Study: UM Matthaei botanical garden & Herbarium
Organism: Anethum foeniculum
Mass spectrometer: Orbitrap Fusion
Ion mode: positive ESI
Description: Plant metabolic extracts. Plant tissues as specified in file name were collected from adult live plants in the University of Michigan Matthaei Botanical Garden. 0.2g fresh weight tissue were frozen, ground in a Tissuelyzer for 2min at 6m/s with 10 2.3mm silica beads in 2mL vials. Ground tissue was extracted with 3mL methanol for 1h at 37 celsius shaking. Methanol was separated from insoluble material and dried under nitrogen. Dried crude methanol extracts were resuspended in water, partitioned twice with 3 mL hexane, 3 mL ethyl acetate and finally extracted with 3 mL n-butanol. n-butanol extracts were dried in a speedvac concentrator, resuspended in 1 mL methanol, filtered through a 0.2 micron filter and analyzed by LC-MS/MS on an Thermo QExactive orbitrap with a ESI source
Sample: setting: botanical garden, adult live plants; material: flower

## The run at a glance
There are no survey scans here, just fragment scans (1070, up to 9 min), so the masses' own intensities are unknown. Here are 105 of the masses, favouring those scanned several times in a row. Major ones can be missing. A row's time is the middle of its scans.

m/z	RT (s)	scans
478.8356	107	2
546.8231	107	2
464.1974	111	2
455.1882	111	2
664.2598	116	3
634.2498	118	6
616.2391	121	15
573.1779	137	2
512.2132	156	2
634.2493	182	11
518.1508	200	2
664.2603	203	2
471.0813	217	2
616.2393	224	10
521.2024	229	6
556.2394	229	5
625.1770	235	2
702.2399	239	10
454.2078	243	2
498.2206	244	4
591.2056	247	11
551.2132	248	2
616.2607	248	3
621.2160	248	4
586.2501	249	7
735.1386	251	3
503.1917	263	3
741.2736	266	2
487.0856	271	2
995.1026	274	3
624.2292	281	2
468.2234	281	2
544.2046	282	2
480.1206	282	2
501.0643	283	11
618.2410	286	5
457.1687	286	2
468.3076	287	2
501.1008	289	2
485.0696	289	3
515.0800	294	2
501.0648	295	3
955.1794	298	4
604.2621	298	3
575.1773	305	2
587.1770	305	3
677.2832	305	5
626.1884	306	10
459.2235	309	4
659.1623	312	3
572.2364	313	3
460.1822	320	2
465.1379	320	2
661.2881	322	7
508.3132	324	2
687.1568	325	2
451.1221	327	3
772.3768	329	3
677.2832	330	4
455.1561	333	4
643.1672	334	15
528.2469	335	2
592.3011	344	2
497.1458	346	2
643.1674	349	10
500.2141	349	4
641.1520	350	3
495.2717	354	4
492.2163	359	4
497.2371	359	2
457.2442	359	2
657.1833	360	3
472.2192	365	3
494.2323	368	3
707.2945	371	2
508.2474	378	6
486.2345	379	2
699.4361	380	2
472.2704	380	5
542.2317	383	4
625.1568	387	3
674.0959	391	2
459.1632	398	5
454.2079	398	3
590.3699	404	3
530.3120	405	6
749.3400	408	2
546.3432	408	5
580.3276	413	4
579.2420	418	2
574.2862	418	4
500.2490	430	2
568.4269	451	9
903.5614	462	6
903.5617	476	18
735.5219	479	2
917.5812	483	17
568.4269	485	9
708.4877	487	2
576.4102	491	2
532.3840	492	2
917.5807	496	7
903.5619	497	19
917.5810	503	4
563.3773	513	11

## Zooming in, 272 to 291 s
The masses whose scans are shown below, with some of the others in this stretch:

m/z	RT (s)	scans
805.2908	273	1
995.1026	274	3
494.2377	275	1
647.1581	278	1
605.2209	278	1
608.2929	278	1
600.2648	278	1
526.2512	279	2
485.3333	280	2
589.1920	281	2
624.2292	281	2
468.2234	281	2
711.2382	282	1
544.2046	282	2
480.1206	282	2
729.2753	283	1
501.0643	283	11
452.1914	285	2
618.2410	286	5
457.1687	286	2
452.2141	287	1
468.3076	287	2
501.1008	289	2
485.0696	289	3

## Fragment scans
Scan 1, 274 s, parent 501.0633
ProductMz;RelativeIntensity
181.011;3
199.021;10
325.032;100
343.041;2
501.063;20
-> [M+Na]+ of C21H18O13; probably Quercetin-3-O-glucuronide, O=C(O)C1OC(Oc2c(-c3ccc(O)c(O)c3)oc3cc(O)cc(O)c3c2=O)C(O)C(O)C1O or a near isomer. Class: Flavonoids.
Assigned peaks:
- 501.063 C21H18NaO13+ (precursor)
- 325.032 C15H10NaO7+ loss of C6H8O6
- 199.021 C6H8NaO6+

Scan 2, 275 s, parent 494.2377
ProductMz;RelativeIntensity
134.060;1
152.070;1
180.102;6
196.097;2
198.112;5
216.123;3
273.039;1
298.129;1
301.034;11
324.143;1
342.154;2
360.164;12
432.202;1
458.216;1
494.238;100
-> Composition C25H36NO9+; not identified further. This scan alone may not settle the call.
Assigned peaks:
- 494.238 C25H36NO9+ (precursor)
- 458.216 C25H32NO7+ loss of 2 H2O
- 432.202 C23H30NO7+ loss of C2H6O2
- 360.164 C16H26NO8+ loss of C9H10O
- 342.154 C16H24NO7+ loss of C9H12O2
- 324.143 C16H22NO6+ loss of C9H14O3
- 298.129 C14H20NO6+ loss of C11H16O3
- 216.123 C10H18NO4+
- 198.112 C10H16NO3+
- 196.097 C10H14NO3+
- 180.102 C10H14NO2+
- 152.070 C8H10NO2+

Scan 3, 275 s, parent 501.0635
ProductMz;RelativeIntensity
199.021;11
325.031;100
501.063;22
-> [M+Na]+ of C21H18O13; probably Quercetin-3-O-glucuronide, O=C(O)C1OC(Oc2c(-c3ccc(O)c(O)c3)oc3cc(O)cc(O)c3c2=O)C(O)C(O)C1O or a near isomer. Class: Flavonoids.
Assigned peaks:
- 501.063 C21H18NaO13+ (precursor)
- 325.031 C15H10NaO7+ loss of C6H8O6
- 199.021 C6H8NaO6+

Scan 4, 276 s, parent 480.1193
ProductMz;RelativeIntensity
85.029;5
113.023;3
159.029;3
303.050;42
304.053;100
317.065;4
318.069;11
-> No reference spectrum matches. Ranked ion formulas (unconfirmed): C27H18N3O6+ 0.11; C18H26NO12S+ 0.11. Neutral losses: C6H10O5 to 318.069.

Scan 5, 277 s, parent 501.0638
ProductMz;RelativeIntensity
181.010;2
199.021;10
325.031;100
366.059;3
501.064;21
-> [M+Na]+ of C21H18O13; probably Quercetin-3-O-glucuronide, O=C(O)C1OC(Oc2c(-c3ccc(O)c(O)c3)oc3cc(O)cc(O)c3c2=O)C(O)C(O)C1O or a near isomer. Class: Flavonoids.
Assigned peaks:
- 501.064 C21H18NaO13+ (precursor)
- 325.031 C15H10NaO7+ loss of C6H8O6
- 199.021 C6H8NaO6+

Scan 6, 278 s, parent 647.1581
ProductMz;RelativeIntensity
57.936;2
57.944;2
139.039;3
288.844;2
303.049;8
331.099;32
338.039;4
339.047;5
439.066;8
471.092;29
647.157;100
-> Ion C28H32NaO16+, likely [M+Na]+ of C28H32O16; structure open. Class: Flavonoids.
Assigned peaks:
- 647.157 C28H32NaO16+ (precursor)
- 439.066 C20H16NaO10+
- 339.047 C16H12NaO7+
- 338.039 C16H11NaO7+•
- 331.099 C12H20NaO9+
- 139.039 C7H7O3+
Structure candidates for C28H32O16 [M+Na]+, most likely first:
- Isorhamnetin 3-O-neohesperidoside, COc1cc(-c2oc3cc(O)cc(O)c3c(=O)c2OC2OC(CO)C(O)C(O)C2OC2OC(C)C(O)C(O)C2O)ccc1O, p=0.10
- COc1cc(-c2oc3cc(OC4OC(COC5OC(C)C(O)C(O)C5O)C(O)C(O)C4O)cc(O)c3c(=O)c2O)ccc1O, p=0.07
- COc1cc(-c2oc3cc(O)cc(O)c3c(=O)c2OC2OC(CO)C(OC3OC(C)C(O)C(O)C3O)C(O)C2O)ccc1O, p=0.04
- isorhamnetin-3-O-rutinoside, COc1cc(-c2oc3cc(O)cc(O)c3c(=O)c2OC2OC(COC3OC(C)C(O)C(O)C3O)C(O)C(O)C2O)ccc1O, p=0.03
- other, p=0.76

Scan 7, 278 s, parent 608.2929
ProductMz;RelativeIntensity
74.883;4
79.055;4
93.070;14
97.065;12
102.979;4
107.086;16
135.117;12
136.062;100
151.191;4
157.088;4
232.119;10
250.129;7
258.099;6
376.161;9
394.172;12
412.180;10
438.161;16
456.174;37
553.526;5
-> Best ion formula, uncertain: C27H46NO14+. This scan alone may not settle the call.
Assigned peaks:
- 456.174 C17H30NO13+ loss of C10H16O
- 438.161 C17H28NO12+ loss of C10H18O2
- 412.180 C16H30NO11+ loss of C11H16O3
- 394.172 C16H28NO10+
- 376.161 C16H26NO9+
- 250.129 C10H20NO6+
- 232.119 C10H18NO5+
- 135.117 C10H15+
- 107.086 C8H11+
- 97.065 C6H9O+
- 93.070 C7H9+
- 79.055 C6H7+

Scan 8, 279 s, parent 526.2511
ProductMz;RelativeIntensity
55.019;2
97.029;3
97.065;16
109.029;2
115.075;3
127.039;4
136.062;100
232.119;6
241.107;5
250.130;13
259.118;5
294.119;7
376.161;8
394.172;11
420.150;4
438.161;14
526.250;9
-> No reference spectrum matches. No confident formula. By mass alone: 97.065 C6H9O+.

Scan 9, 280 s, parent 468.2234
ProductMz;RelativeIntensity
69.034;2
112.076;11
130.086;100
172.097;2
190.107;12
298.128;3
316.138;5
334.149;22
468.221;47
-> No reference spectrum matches. Ranked ion formulas (unconfirmed): C23H34NO9+ 0.74; C24H38NO4S2+ 0.09. Assuming C23H34NO9+: assigned product ions: 334.149 C14H24NO8+, 190.107 C8H16NO4+.

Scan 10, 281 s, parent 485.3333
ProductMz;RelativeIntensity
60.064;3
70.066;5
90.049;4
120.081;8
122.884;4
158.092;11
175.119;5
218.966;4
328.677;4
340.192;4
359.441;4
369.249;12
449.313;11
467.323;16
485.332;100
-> Best ion formula, uncertain: C24H45N4O6+.
Assigned peaks:
- 485.332 C24H45N4O6+ (precursor)
- 467.323 C24H43N4O5+ loss of H2O
- 449.313 C24H41N4O4+ loss of 2 H2O
- 369.249 C18H33N4O4+ loss of C6H12O2
- 175.119 C6H15N4O2+
- 158.092 C6H12N3O2+
- 120.081 C8H10N+
- 70.066 C4H8N+

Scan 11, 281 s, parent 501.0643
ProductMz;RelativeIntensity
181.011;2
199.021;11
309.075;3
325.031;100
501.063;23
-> [M+Na]+ of C21H18O13; probably Quercetin-3-O-glucuronide, O=C(O)C1OC(Oc2c(-c3ccc(O)c(O)c3)oc3cc(O)cc(O)c3c2=O)C(O)C(O)C1O or a near isomer. Class: Flavonoids.
Assigned peaks:
- 501.063 C21H18NaO13+ (precursor)
- 325.031 C15H10NaO7+ loss of C6H8O6
- 199.021 C6H8NaO6+

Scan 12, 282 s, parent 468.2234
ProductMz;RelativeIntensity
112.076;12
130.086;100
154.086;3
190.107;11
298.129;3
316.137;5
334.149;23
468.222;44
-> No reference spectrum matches. Ranked ion formulas (unconfirmed): C23H34NO9+ 0.86; C24H38NO4S2+ 0.12. Assuming C23H34NO9+: assigned product ions: 334.149 C14H24NO8+, 190.107 C8H16NO4+.

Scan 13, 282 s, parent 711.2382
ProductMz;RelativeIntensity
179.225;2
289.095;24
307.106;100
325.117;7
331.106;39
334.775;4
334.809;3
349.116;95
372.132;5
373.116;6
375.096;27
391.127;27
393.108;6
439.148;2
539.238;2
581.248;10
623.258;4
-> Best ion formula, uncertain: C31H42NaO17+. The selected precursor is its M+2 isotope peak.

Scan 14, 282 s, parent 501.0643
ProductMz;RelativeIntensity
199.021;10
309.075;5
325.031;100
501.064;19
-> [M+Na]+ of C21H18O13; probably Quercetin-3-O-glucuronide, O=C(O)C1OC(Oc2c(-c3ccc(O)c(O)c3)oc3cc(O)cc(O)c3c2=O)C(O)C(O)C1O or a near isomer. Class: Flavonoids.
Assigned peaks:
- 501.064 C21H18NaO13+ (precursor)
- 325.031 C15H10NaO7+ loss of C6H8O6
- 309.075 C18H13O5+ loss of C3H5NaO8
- 199.021 C6H8NaO6+

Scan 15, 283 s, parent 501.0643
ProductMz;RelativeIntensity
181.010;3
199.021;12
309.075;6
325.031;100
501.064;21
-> [M+Na]+ of C21H18O13; probably Quercetin-3-O-glucuronide, O=C(O)C1OC(Oc2c(-c3ccc(O)c(O)c3)oc3cc(O)cc(O)c3c2=O)C(O)C(O)C1O or a near isomer. Class: Flavonoids.
Assigned peaks:
- 501.064 C21H18NaO13+ (precursor)
- 325.031 C15H10NaO7+ loss of C6H8O6
- 199.021 C6H8NaO6+

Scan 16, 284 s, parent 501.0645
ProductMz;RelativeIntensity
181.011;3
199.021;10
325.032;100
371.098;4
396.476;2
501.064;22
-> [M+Na]+ of C21H18O13; probably Quercetin-3-O-glucuronide, O=C(O)C1OC(Oc2c(-c3ccc(O)c(O)c3)oc3cc(O)cc(O)c3c2=O)C(O)C(O)C1O or a near isomer. Class: Flavonoids.
Assigned peaks:
- 501.064 C21H18NaO13+ (precursor)
- 325.032 C15H10NaO7+ loss of C6H8O6
- 199.021 C6H8NaO6+

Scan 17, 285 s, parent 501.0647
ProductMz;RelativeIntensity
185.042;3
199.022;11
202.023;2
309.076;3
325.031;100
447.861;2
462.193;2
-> [M+Na]+ of C21H18O13; probably Quercetin-3-O-glucuronide, O=C(O)C1OC(Oc2c(-c3ccc(O)c(O)c3)oc3cc(O)cc(O)c3c2=O)C(O)C(O)C1O or a near isomer. Class: Flavonoids.
Assigned peaks:
- 325.031 C15H10NaO7+ loss of C6H8O6
- 199.022 C6H8NaO6+

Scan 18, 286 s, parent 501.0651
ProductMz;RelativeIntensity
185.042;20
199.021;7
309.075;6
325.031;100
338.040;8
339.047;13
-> [M+Na]+ of C21H18O13; probably Quercetin-3-O-glucuronide, O=C(O)C1OC(Oc2c(-c3ccc(O)c(O)c3)oc3cc(O)cc(O)c3c2=O)C(O)C(O)C1O or a near isomer. Class: Flavonoids.
Assigned peaks:
- 339.047 C16H12NaO7+ loss of C5H6O6
- 325.031 C15H10NaO7+ loss of C6H8O6
- 199.021 C6H8NaO6+
- 185.042 C6H10NaO5+

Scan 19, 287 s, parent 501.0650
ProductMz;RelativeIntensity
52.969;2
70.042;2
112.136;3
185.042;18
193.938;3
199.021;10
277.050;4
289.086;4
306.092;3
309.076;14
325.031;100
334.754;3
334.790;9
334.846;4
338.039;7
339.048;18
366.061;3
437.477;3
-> [M+Na]+ of C21H18O13; probably Quercetin-3-O-glucuronide, O=C(O)C1OC(Oc2c(-c3ccc(O)c(O)c3)oc3cc(O)cc(O)c3c2=O)C(O)C(O)C1O or a near isomer. Class: Flavonoids.
Assigned peaks:
- 339.048 C16H12NaO7+ loss of C5H6O6
- 325.031 C15H10NaO7+ loss of C6H8O6
- 309.076 C18H13O5+ loss of C3H5NaO8
- 277.050 C17H9O4+
- 199.021 C6H8NaO6+
- 185.042 C6H10NaO5+

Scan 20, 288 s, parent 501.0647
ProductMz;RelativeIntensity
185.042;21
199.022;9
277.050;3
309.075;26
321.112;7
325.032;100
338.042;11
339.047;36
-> [M+Na]+ of C21H18O13; probably Quercetin-3-O-glucuronide, O=C(O)C1OC(Oc2c(-c3ccc(O)c(O)c3)oc3cc(O)cc(O)c3c2=O)C(O)C(O)C1O or a near isomer. Class: Flavonoids.
Assigned peaks:
- 339.047 C16H12NaO7+ loss of C5H6O6
- 325.032 C15H10NaO7+ loss of C6H8O6
- 199.022 C6H8NaO6+
- 185.042 C6H10NaO5+

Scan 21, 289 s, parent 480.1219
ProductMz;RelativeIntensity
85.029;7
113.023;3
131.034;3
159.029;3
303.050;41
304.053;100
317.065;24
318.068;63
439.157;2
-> Best ion formula, uncertain: C22H23O12+. The selected precursor is its M+1 isotope peak.

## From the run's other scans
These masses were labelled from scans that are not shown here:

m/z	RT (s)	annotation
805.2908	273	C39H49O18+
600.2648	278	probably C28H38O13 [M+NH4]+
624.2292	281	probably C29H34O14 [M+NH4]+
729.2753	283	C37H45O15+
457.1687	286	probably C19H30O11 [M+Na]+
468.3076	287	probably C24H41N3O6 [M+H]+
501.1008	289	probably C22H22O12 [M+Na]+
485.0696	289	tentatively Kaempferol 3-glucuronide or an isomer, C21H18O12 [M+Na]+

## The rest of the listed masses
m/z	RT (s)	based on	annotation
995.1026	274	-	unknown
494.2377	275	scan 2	probably C25H36NO9+
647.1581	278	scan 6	probably C28H32O16 [M+Na]+
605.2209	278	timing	probably [M+Na]+ of the molecule that gives 600.2648 (C28H38O13)
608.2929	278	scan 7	tentatively C27H46NO14+
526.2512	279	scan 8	unknown
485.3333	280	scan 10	tentatively C24H45N4O6+
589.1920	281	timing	probably [M+H-H2O]+ of the molecule that gives 624.2292 (C29H34O14)
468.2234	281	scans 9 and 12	unknown
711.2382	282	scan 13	perhaps an isotope peak of C31H42NaO17+
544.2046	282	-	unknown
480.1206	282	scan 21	perhaps an isotope peak of C22H23O12+
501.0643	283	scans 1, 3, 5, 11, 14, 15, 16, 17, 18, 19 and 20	likely Quercetin-3-O-glucuronide or an isomer, C21H18O13 [M+Na]+
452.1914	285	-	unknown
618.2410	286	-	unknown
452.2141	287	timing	probably [M+NH4]+ of the molecule that gives 457.1687 (C19H30O11)

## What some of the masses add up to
- At 278 s, 2 masses probably come from one molecule, C28H38O13: 600.2648 [M+NH4]+ and 605.2209 [M+Na]+.
- At 281 s, 2 masses probably come from one molecule, C29H34O14: 624.2292 [M+NH4]+ and 589.1920 [M+H-H2O]+.
- At 286 s, 2 masses probably come from one molecule, C19H30O11: 457.1687 [M+Na]+ and 452.2141 [M+NH4]+.